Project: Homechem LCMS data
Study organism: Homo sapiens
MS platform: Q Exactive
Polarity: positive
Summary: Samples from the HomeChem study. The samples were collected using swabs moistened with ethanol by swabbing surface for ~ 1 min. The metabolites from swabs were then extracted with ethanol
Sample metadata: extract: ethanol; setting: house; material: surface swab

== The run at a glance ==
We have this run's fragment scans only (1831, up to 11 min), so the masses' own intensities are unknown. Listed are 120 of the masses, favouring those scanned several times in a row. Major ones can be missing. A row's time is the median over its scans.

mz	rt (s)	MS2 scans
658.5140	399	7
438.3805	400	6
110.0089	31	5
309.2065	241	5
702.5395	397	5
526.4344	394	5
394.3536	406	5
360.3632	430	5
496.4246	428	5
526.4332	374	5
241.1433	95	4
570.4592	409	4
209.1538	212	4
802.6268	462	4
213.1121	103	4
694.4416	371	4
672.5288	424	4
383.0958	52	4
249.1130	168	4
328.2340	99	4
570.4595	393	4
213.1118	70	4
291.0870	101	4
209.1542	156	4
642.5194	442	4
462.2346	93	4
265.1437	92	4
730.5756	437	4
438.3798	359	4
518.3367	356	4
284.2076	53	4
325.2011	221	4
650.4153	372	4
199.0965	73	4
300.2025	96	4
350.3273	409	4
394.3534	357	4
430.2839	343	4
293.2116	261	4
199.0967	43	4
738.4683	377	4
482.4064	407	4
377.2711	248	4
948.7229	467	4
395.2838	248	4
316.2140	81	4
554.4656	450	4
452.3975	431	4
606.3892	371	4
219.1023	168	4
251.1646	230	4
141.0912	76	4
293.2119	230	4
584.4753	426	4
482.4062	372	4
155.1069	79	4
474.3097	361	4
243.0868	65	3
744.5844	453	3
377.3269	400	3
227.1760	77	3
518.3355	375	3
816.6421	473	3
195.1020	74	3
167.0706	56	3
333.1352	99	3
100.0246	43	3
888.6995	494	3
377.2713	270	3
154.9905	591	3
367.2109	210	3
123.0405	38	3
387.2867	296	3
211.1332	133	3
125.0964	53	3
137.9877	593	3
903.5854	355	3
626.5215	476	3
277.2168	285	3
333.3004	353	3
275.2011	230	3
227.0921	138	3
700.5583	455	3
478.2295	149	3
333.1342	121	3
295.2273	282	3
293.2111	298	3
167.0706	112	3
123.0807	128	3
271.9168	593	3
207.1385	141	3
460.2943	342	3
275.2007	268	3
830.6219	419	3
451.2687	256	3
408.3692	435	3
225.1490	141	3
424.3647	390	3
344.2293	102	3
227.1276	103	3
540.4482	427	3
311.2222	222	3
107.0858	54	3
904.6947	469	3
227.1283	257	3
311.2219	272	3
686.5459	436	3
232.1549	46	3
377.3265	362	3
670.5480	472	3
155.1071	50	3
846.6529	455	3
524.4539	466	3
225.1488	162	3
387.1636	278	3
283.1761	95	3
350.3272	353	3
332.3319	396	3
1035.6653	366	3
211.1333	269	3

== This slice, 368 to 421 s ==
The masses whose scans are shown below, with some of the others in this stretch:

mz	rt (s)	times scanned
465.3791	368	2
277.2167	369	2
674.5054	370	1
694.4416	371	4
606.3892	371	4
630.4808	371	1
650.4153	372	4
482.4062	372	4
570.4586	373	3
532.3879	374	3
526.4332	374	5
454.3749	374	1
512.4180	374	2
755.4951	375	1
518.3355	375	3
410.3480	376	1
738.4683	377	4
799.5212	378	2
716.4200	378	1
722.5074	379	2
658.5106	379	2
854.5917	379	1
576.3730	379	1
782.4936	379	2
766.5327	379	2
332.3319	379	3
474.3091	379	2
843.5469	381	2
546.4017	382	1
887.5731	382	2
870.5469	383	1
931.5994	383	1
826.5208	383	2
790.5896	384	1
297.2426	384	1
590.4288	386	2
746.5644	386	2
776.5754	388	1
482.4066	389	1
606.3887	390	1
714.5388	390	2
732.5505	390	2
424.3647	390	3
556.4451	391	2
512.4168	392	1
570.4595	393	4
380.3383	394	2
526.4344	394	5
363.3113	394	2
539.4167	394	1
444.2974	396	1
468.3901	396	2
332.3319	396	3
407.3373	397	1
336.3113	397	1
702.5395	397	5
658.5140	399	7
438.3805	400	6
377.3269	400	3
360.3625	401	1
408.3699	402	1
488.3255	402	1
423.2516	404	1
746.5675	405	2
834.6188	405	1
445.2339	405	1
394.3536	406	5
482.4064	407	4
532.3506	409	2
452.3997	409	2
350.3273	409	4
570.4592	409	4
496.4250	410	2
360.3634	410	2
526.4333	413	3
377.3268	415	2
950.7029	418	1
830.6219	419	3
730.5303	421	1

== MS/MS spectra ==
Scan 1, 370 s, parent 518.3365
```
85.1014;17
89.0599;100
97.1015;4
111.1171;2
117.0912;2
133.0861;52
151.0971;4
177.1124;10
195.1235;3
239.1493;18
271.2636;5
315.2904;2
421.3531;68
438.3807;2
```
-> Fragments: 421.3531 C23H49O6+, 239.1493 C10H23O6+, 177.1124 C8H17O4+, 133.0861 C6H13O3+, 89.0599 C4H9O2+, 85.1014 C6H13+. Likely CCCCCCCCCCCCCOCCOCCOCCOCCOCCOS(=O)(=O)O or a close isomer (C23H48O9S, [M+NH4]+). (p = 0.70)

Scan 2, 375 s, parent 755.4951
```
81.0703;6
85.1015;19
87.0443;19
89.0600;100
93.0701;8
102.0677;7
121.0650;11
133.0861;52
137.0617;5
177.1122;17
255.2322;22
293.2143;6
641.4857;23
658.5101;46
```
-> Tentative composition C33H75N2O14S+. This ion alone may not settle the call. (p = 0.72)

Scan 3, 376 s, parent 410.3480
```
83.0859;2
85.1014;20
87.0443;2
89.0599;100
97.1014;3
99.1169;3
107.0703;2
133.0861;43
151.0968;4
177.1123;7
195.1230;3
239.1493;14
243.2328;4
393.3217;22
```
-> Precursor loses NH3 to 393.3217. Assigned product ions: 393.3217 C21H45O6+, 239.1493 C10H23O6+, 85.1014 C6H13+. [M+NH4]+ of C21H44O6; a weak lead is 2-[2-[2-[2-(2-undecoxyethoxy)ethoxy]ethoxy]ethoxy]ethanol, CCCCCCCCCCCOCCOCCOCCOCCOCCO or something close to it. (p = 0.66)

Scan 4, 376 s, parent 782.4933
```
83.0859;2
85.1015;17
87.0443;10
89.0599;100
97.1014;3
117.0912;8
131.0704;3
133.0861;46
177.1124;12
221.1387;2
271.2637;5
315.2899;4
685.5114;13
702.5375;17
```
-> Precursor loses SO3 to 702.5375. Fragments: 685.5114 C35H73O12+, 177.1124 C8H17O4+, 133.0861 C6H13O3+, 89.0599 C4H9O2+, 87.0443 C4H7O2+, 85.1015 C6H13+. [M+NH4]+ of C35H72O15S; a weak lead is CCCCCCCCCCCCCOCCOCCOCCOCCOCCOCCOCCOCCOCCOCCOCCOS(=O)(=O)O or something close to it. (p = 0.52)

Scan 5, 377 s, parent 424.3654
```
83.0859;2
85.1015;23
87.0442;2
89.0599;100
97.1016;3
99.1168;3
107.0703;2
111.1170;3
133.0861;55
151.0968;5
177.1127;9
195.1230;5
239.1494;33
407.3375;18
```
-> Assigned ions: 239.1494 C10H23O6+, 85.1015 C6H13+. Likely Laureth-5, CCCCCCCCCCCCOCCOCCOCCOCCOCCO or a close isomer (C22H46O6, [M+NH4]+). (p = 0.82)

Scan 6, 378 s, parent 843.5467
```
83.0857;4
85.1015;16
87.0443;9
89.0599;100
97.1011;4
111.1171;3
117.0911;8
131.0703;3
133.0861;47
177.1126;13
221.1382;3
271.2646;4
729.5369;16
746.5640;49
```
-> Tentative composition C37H83N2O16S+. This ion alone may not settle the call. (p = 0.67)

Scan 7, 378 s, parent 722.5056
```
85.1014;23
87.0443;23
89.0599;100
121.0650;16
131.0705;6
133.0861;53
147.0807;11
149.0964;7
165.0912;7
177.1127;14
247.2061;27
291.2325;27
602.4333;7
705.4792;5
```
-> [M+NH4]+ of C37H68O12; a weak lead is CCCCCCCCCc1ccc(OCCOCCOCCOCCOCCOCCOCCOCCOCCOCCOCCO)cc1 or something close to it. (p = 0.52).
Structure candidates for C37H68O12 [M+NH4]+, most likely first: CCCCCCCCCc1ccc(OCCOCCOCCOCCOCCOCCOCCOCCOCCOCCOCCO)cc1, p=37%; CCCCCCC(C)(C)c1ccc(OCCOCCOCCOCCOCCOCCOCCOCCOCCOCCOCCO)cc1, p=11%; CCC(C)CCC(CC)c1ccc(OCCOCCOCCOCCOCCOCCOCCOCCOCCOCCOCCO)cc1, p=6%; something else, p=46%

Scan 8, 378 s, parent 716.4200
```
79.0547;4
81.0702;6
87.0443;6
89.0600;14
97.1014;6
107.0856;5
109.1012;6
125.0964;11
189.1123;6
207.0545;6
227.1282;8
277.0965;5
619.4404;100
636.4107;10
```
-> By mass alone: 125.0964 C8H13O+, 109.1012 C8H13+, 89.0600 C4H9O2+, 87.0443 C4H7O2+, 81.0702 C6H9+.

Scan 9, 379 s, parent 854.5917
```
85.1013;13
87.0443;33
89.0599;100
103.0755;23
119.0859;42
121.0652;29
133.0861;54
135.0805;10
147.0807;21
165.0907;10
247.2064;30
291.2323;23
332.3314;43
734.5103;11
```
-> By mass alone: 133.0861 C6H13O3+, 121.0652 C8H9O+, 119.0859 C9H11+, 89.0599 C4H9O2+, 87.0443 C4H7O2+.

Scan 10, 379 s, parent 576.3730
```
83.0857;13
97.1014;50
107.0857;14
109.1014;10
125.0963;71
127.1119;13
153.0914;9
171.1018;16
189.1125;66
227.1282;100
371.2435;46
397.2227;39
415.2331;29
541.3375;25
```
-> Fragment formulas: 227.1282 C12H19O4+, 189.1125 C9H17O4+, 125.0963 C8H13O+, 97.1014 C7H13+. Tentative composition C29H54NO10+.

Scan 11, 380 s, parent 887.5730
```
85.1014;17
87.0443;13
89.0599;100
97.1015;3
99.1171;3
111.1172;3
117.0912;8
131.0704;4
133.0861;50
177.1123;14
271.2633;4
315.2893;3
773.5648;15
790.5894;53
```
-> By mass alone: 133.0861 C6H13O3+, 117.0912 C6H13O2+, 89.0599 C4H9O2+, 87.0443 C4H7O2+, 85.1014 C6H13+.

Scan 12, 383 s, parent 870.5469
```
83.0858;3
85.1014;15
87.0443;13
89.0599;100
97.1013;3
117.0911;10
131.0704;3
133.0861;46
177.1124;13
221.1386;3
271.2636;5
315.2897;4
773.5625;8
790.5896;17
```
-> Precursor loses SO3 to 790.5896. By mass alone: 133.0861 C6H13O3+, 117.0911 C6H13O2+, 89.0599 C4H9O2+, 87.0443 C4H7O2+, 85.1014 C6H13+.

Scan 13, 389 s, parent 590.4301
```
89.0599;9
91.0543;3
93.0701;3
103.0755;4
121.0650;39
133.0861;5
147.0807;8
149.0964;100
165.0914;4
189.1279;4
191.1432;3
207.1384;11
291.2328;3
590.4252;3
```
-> Likely formula C31H56O9 ([M+NH4]+, ion C31H60NO9+). (p = 0.71).
Structure candidates for C31H56O9 [M+NH4]+, most likely first: CCCCCCCCCc1ccc(OCCOCCOCCOCCOCCOCCOCCOCCO)cc1, p=27%; CCCCCCCCCc1ccccc1OCCOCCOCCOCCOCCOCCOCCOCCO, p=5%; CCCCCCC(C)(C)c1ccc(OCCOCCOCCOCCOCCOCCOCCOCCO)cc1, p=4%; something else, p=64%

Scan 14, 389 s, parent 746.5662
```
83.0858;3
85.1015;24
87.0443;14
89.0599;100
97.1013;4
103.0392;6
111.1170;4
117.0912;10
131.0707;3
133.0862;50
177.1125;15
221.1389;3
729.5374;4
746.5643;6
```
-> Assigned product ions: 133.0862 C6H13O3+, 89.0599 C4H9O2+. [M+NH4]+ of C37H76O13; a weak lead is CCCCCCCCCCCCCOCCOCCOCCOCCOCCOCCOCCOCCOCCOCCOCCOCCO or something close to it. (p = 0.51).
Structure candidates for C37H76O13 [M+NH4]+, most likely first: CCCCCCCCCCCCCOCCOCCOCCOCCOCCOCCOCCOCCOCCOCCOCCOCCO, p=37%; CC(C)CCCCCCCCCCOCCOCCOCCOCCOCCOCCOCCOCCOCCOCCOCCOCCO, p=4%; something else, p=59%

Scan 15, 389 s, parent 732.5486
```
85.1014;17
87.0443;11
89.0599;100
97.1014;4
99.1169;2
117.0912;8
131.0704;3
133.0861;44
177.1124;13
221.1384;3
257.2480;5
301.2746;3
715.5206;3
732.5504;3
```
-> [M+NH4]+ of C36H74O13; a weak lead is CCCCCCCCCCCCOCCOCCOCCOCCOCCOCCOCCOCCOCCOCCOCCOCCO or something close to it. (p = 0.55) Likely class: Organooxygen compounds.

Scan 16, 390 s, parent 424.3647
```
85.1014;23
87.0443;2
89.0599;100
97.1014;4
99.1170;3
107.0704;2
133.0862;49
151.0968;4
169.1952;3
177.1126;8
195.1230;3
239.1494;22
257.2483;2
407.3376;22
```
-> Precursor loses NH3 to 407.3376. Likely Laureth-5, CCCCCCCCCCCCOCCOCCOCCOCCOCCO or a close isomer (C22H46O6, [M+NH4]+). (p = 0.82)

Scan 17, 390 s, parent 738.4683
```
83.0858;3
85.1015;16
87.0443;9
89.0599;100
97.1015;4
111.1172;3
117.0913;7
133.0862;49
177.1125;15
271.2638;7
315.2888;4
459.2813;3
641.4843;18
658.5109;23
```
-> Precursor loses SO3 to 658.5109. Peaks explained: 641.4843 C33H69O11+, 133.0862 C6H13O3+, 89.0599 C4H9O2+, 85.1015 C6H13+. [M+NH4]+ of C33H68O14S; a weak lead is CCCCCCCCCCCCCOCCOCCOCCOCCOCCOCCOCCOCCOCCOCCOS(=O)(=O)O or something close to it. (p = 0.51).
Structure candidates for C33H68O14S [M+NH4]+, most likely first: CCCCCCCCCCCCCOCCOCCOCCOCCOCCOCCOCCOCCOCCOCCOS(=O)(=O)O, p=34%; something else, p=66%

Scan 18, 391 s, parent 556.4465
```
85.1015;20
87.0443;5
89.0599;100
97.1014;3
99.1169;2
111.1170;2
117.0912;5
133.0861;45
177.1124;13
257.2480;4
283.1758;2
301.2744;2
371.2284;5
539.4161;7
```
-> By mass alone: 133.0861 C6H13O3+, 89.0599 C4H9O2+, 87.0443 C4H7O2+, 85.1015 C6H13+.

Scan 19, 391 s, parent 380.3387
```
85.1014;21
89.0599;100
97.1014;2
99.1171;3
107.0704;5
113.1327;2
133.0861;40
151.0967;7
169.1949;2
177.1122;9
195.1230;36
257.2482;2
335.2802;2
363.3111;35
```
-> Precursor loses NH3 to 363.3111. Peaks explained: 363.3111 C20H43O5+, 195.1230 C8H19O5+. Likely 3,6,9,12-Tetraoxatetracosan-1-ol, CCCCCCCCCCCCOCCOCCOCCOCCO or a close isomer (C20H42O5, [M+NH4]+). (p = 0.83)

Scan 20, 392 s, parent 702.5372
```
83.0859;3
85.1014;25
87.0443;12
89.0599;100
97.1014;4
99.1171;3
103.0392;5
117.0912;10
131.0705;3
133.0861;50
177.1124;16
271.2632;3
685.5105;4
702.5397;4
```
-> Likely formula C35H72O12 ([M+NH4]+, ion C35H76NO12+). (p = 0.92)

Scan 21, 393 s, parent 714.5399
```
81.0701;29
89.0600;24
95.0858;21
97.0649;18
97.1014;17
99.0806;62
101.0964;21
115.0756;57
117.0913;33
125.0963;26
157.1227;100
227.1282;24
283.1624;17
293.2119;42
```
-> Tentative composition C36H76NO12+. This ion alone may not settle the call. (p = 0.57)

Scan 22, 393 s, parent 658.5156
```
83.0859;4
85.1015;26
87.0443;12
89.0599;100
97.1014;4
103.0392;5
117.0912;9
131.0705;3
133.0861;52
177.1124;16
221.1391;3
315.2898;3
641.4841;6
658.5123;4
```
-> By mass alone: 133.0861 C6H13O3+, 117.0912 C6H13O2+, 89.0599 C4H9O2+, 87.0443 C4H7O2+, 85.1015 C6H13+.

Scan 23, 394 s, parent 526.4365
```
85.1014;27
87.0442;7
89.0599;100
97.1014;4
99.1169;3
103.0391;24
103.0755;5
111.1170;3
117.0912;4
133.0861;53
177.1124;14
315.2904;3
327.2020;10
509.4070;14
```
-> By mass alone: 133.0861 C6H13O3+, 103.0391 C4H7O3+, 89.0599 C4H9O2+, 87.0442 C4H7O2+, 85.1014 C6H13+.

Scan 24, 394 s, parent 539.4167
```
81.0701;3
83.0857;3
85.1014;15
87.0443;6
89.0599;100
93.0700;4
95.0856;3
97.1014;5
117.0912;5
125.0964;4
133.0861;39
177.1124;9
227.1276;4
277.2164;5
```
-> Assigned product ions: 177.1124 C8H17O4+, 133.0861 C6H13O3+, 89.0599 C4H9O2+, 85.1014 C6H13+. [M+H]+ of C28H58O9; a weak lead is Octaethylene glycol monododecyl ether, CCCCCCCCCCCCOCCOCCOCCOCCOCCOCCOCCOCCO or something close to it. (p = 0.51).
Structure candidates for C28H58O9 [M+H]+, most likely first: Octaethylene glycol monododecyl ether, CCCCCCCCCCCCOCCOCCOCCOCCOCCOCCOCCOCCO, p=45%; CC(C)CC(C)CC(CC(C)C)OCCOCCOCCOCCOCCOCCOCCOCCO, p=5%; something else, p=50%

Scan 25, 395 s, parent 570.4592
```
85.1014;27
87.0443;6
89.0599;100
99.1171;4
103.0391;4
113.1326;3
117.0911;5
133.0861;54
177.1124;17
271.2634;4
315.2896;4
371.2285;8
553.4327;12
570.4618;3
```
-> Precursor loses NH3 to 553.4327. Peaks explained: 133.0861 C6H13O3+, 89.0599 C4H9O2+, 85.1014 C6H13+. Likely formula C29H60O9 ([M+NH4]+, ion C29H64NO9+). (p = 0.97).
Structure candidates for C29H60O9 [M+NH4]+, most likely first: CCCCCCCCCCCCCOCCOCCOCCOCCOCCOCCOCCOCCO, p=24%; CCCCCCCCCCCCOCCOCCOCCOCCOCCOCCOCCOCCOC, p=4%; CC(C)CCCCCCCCCCOCCOCCOCCOCCOCCOCCOCCOCCO, p=3%; something else, p=69%

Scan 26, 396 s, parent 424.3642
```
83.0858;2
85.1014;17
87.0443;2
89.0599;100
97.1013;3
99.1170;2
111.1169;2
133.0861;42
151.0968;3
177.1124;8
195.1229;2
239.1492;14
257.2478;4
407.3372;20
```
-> Precursor loses NH3 to 407.3372. Fragment formulas: 407.3372 C22H47O6+, 85.1014 C6H13+. Likely Laureth-5, CCCCCCCCCCCCOCCOCCOCCOCCOCCO or a close isomer (C22H46O6, [M+NH4]+). (p = 0.82)

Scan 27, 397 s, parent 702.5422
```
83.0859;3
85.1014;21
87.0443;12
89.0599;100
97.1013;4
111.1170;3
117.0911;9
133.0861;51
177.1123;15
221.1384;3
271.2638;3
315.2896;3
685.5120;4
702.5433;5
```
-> By mass alone: 133.0861 C6H13O3+, 117.0911 C6H13O2+, 89.0599 C4H9O2+, 87.0443 C4H7O2+, 85.1014 C6H13+.

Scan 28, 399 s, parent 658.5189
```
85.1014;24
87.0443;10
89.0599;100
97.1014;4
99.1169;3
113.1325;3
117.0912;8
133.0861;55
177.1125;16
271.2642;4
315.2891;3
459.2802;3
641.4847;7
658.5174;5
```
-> By mass alone: 133.0861 C6H13O3+, 117.0912 C6H13O2+, 89.0599 C4H9O2+, 87.0443 C4H7O2+, 85.1014 C6H13+.

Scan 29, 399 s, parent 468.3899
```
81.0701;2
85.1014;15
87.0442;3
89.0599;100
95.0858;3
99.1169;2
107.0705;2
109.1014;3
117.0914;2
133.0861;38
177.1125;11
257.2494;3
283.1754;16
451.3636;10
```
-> Precursor loses NH3 to 451.3636. Likely formula C24H50O7 ([M+NH4]+, ion C24H54NO7+). (p = 0.82).
Structure candidates for C24H50O7 [M+NH4]+, most likely first: Hexaethylene glycol monododecyl ether, CCCCCCCCCCCCOCCOCCOCCOCCOCCOCCO, p=38%; CCCCCCCCCCC(C)OCCOCCOCCOCCOCCOCCO (in silico), p=5%; something else, p=57%

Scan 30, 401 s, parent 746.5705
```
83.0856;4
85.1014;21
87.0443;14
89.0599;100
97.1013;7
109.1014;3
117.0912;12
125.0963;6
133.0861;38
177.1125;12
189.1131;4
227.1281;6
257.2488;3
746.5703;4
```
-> By mass alone: 133.0861 C6H13O3+, 117.0912 C6H13O2+, 89.0599 C4H9O2+, 87.0443 C4H7O2+, 85.1014 C6H13+.

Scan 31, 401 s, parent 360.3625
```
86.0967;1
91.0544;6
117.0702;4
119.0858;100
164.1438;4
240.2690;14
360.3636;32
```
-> [M]+ of C25H46N; a weak lead is (4-ethylphenyl)methyl-dimethyl-tetradecylazanium, CCCCCCCCCCCCCC[N+](C)(C)Cc1ccc(CC)cc1 or something close to it. (p = 0.62)

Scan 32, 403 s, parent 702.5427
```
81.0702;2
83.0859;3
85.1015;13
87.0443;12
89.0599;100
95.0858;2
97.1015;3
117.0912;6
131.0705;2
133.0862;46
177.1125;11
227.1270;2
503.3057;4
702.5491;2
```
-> By mass alone: 133.0862 C6H13O3+, 117.0912 C6H13O2+, 89.0599 C4H9O2+, 87.0443 C4H7O2+, 85.1015 C6H13+.

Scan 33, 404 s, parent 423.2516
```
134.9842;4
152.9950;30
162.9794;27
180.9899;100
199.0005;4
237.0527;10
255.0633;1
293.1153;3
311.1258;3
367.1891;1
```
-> Fragments: 180.9899 C4H6O6P+, 162.9794 C4H4O5P+, 152.9950 C3H6O5P+. Tentatively dibutyl 2-dibutoxyphosphorylbutanedioate, CCCCOC(=O)CC(C(=O)OCCCC)P(=O)(OCCCC)OCCCC (C20H39O7P, [M+H]+). (p = 0.63).
Structure candidates for C20H39O7P [M+H]+, most likely first: dibutyl 2-dibutoxyphosphorylbutanedioate, CCCCOC(=O)CC(C(=O)OCCCC)P(=O)(OCCCC)OCCCC, p=63%; something else, p=37%

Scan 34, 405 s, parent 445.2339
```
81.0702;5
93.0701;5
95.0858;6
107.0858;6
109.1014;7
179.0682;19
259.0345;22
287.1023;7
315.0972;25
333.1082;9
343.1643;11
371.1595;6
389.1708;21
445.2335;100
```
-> Appears at about the same time as scan 33, and together they fit one molecule, C20H39O7P, as [M+H]+ there and [M+Na]+ here. So this ion is probably C20H39NaO7P+.
Structure candidates for C20H39O7P [M+Na]+, most likely first: dibutyl 2-dibutoxyphosphorylbutanedioate, CCCCOC(=O)CC(C(=O)OCCCC)P(=O)(OCCCC)OCCCC, p=54%; CC(C)COC(=O)CC(C(=O)OCC(C)C)P(=O)(OCC(C)C)OCC(C)C (in silico), p=6%; something else, p=40%

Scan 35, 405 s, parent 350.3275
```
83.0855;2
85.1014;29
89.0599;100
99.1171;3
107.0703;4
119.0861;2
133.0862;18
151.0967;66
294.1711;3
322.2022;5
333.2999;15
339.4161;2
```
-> Precursor loses NH3 to 333.2999. [M+NH4]+ of C19H40O4; a weak lead is 2-[2-(2-tridecoxyethoxy)ethoxy]ethanol, CCCCCCCCCCCCCOCCOCCOCCO or something close to it. (p = 0.55) Likely class: Organooxygen compounds.

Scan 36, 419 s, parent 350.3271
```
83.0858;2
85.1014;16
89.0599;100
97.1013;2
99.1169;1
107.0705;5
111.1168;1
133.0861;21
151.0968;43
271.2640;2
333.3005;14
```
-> Precursor loses NH3 to 333.3005. [M+NH4]+ of C19H40O4; a weak lead is 2-[2-(2-tridecoxyethoxy)ethoxy]ethanol, CCCCCCCCCCCCCOCCOCCOCCO or something close to it. (p = 0.55)

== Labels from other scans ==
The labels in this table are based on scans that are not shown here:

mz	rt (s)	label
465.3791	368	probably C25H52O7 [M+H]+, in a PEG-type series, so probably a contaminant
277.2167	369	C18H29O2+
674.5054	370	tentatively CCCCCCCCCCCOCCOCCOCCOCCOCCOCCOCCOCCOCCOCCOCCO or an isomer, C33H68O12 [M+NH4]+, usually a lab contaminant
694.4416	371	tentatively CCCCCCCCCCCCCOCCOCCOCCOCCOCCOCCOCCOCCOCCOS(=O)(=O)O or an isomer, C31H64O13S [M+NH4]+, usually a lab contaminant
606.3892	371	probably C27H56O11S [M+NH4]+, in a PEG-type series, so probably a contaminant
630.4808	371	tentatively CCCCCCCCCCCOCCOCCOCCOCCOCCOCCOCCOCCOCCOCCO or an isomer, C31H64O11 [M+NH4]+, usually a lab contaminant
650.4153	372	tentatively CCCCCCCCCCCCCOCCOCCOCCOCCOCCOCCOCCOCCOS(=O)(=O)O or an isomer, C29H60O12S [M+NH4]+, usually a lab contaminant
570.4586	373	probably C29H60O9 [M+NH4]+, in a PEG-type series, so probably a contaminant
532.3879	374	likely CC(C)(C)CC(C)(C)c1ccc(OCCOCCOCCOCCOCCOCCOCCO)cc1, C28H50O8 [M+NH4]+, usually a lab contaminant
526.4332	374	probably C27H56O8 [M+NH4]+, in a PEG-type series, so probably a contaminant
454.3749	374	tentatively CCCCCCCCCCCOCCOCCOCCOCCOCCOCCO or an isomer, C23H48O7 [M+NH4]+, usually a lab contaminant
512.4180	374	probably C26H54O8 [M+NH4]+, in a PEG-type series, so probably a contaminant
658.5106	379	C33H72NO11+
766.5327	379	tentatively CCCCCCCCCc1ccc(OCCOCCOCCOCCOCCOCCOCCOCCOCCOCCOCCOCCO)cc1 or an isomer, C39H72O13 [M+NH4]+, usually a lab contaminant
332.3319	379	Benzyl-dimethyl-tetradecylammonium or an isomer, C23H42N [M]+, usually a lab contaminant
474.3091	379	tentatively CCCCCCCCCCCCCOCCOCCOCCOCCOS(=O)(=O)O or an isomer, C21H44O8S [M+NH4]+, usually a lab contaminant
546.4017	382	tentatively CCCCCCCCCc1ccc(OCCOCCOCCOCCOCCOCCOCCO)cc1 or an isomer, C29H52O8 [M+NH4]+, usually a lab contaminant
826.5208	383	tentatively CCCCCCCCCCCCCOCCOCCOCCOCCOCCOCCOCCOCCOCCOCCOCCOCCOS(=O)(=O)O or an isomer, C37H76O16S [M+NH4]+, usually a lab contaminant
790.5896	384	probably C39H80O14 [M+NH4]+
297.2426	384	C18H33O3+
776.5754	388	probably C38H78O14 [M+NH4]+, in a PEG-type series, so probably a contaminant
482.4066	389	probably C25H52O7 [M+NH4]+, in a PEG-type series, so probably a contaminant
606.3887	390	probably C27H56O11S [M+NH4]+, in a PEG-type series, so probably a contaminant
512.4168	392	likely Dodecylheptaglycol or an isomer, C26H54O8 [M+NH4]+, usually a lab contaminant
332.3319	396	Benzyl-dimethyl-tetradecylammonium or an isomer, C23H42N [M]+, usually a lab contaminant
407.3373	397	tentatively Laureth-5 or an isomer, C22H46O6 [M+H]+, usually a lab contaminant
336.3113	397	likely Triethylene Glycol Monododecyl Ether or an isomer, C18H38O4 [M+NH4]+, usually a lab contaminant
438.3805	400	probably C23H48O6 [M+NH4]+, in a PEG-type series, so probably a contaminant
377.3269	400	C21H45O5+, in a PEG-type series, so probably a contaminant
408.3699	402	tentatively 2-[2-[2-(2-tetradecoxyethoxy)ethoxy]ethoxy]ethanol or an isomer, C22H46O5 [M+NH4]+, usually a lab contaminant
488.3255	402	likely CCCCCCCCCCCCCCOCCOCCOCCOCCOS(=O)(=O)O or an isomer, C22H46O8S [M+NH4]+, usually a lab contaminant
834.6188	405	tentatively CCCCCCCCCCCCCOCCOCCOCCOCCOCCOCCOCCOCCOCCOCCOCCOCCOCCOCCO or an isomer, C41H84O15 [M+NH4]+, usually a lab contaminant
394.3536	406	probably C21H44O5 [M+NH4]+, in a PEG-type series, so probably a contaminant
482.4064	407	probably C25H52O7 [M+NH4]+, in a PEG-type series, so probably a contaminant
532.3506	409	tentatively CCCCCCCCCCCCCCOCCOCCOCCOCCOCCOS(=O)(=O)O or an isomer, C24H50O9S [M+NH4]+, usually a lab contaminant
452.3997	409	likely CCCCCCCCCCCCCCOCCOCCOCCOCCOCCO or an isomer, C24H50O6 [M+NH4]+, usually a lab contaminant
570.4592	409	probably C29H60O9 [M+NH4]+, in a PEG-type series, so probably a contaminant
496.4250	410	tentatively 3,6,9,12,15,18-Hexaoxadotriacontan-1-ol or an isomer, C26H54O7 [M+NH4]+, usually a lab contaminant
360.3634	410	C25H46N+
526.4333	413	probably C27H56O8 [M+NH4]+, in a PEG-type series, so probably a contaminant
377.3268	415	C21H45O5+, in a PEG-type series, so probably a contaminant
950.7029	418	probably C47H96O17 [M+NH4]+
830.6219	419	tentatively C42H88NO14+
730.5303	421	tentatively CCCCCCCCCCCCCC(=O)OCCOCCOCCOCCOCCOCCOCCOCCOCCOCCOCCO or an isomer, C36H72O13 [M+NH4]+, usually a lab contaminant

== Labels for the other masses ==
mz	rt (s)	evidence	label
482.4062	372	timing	probably [M+NH4]+ of the molecule that gives 465.3791 (C25H52O7), in a PEG-type series, so probably a contaminant
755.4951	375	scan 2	tentatively C33H75N2O14S+
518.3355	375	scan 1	likely CCCCCCCCCCCCCOCCOCCOCCOCCOCCOS(=O)(=O)O or an isomer, C23H48O9S [M+NH4]+, usually a lab contaminant
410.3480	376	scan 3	tentatively 2-[2-[2-[2-(2-undecoxyethoxy)ethoxy]ethoxy]ethoxy]ethanol or an isomer, C21H44O6 [M+NH4]+, usually a lab contaminant
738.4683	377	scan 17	tentatively CCCCCCCCCCCCCOCCOCCOCCOCCOCCOCCOCCOCCOCCOCCOS(=O)(=O)O or an isomer, C33H68O14S [M+NH4]+, usually a lab contaminant
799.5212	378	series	probably an ethoxylated polymer, one of a series with steps of C2H4O
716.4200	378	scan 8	unknown
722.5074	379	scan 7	tentatively CCCCCCCCCc1ccc(OCCOCCOCCOCCOCCOCCOCCOCCOCCOCCOCCO)cc1 or an isomer, C37H68O12 [M+NH4]+, usually a lab contaminant
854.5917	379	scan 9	unknown
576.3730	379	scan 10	tentatively C29H54NO10+
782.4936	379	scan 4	tentatively CCCCCCCCCCCCCOCCOCCOCCOCCOCCOCCOCCOCCOCCOCCOCCOS(=O)(=O)O or an isomer, C35H72O15S [M+NH4]+, usually a lab contaminant
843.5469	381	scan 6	tentatively C37H83N2O16S+
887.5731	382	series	probably an ethoxylated polymer, one of a series with steps of C2H4O
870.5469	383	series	probably an ethoxylated polymer, one of a series with steps of C2H4O
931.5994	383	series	probably an ethoxylated polymer, one of a series with steps of C2H4O
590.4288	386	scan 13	probably C31H56O9 [M+NH4]+, in a PEG-type series, so probably a contaminant
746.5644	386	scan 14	tentatively CCCCCCCCCCCCCOCCOCCOCCOCCOCCOCCOCCOCCOCCOCCOCCOCCO or an isomer, C37H76O13 [M+NH4]+, usually a lab contaminant
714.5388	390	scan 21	tentatively C36H76NO12+
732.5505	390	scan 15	tentatively CCCCCCCCCCCCOCCOCCOCCOCCOCCOCCOCCOCCOCCOCCOCCOCCO or an isomer, C36H74O13 [M+NH4]+, usually a lab contaminant
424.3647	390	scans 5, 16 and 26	likely Laureth-5 or an isomer, C22H46O6 [M+NH4]+, usually a lab contaminant
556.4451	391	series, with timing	probably [M+NH4]+ of the molecule that gives 539.4167 (tentatively Octaethylene glycol monododecyl ether or an isomer), usually a lab contaminant
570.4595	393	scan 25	probably C29H60O9 [M+NH4]+, in a PEG-type series, so probably a contaminant
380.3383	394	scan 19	likely 3,6,9,12-Tetraoxatetracosan-1-ol or an isomer, C20H42O5 [M+NH4]+, usually a lab contaminant
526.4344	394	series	probably an ethoxylated polymer, one of a series with steps of C2H4O
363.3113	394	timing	probably [M+H]+ of the molecule that gives 380.3383 (likely 3,6,9,12-Tetraoxatetracosan-1-ol or an isomer), usually a lab contaminant
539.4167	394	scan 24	tentatively Octaethylene glycol monododecyl ether or an isomer, C28H58O9 [M+H]+, usually a lab contaminant
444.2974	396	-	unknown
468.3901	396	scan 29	probably C24H50O7 [M+NH4]+, in a PEG-type series, so probably a contaminant
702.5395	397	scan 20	probably C35H72O12 [M+NH4]+
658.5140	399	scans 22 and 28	unknown
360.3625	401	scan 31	tentatively (4-ethylphenyl)methyl-dimethyl-tetradecylazanium or an isomer, C25H46N [M]+, usually a lab contaminant
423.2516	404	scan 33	tentatively dibutyl 2-dibutoxyphosphorylbutanedioate, C20H39O7P [M+H]+, usually a lab contaminant
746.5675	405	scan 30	unknown
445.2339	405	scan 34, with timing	probably [M+Na]+ of the molecule that gives 423.2516 (tentatively dibutyl 2-dibutoxyphosphorylbutanedioate), usually a lab contaminant
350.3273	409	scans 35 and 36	tentatively 2-[2-(2-tridecoxyethoxy)ethoxy]ethanol or an isomer, C19H40O4 [M+NH4]+, usually a lab contaminant

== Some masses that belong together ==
- At 368 s, 2 masses probably come from one molecule, C25H52O7, in a PEG-type series, so probably a contaminant: 465.3791 [M+H]+ and 482.4062 [M+NH4]+.
- At 394 s, 2 masses probably come from one molecule, likely 3,6,9,12-Tetraoxatetracosan-1-ol or an isomer (C20H42O5), usually a lab contaminant: 380.3383 [M+NH4]+ and 363.3113 [M+H]+.
- At 394 s, 2 masses probably come from one molecule, tentatively Octaethylene glycol monododecyl ether or an isomer (C28H58O9), usually a lab contaminant: 539.4167 [M+H]+ and 556.4451 [M+NH4]+.
- At 404 s, 2 masses probably come from one molecule, tentatively dibutyl 2-dibutoxyphosphorylbutanedioate (C20H39O7P), usually a lab contaminant: 423.2516 [M+H]+ and 445.2339 [M+Na]+.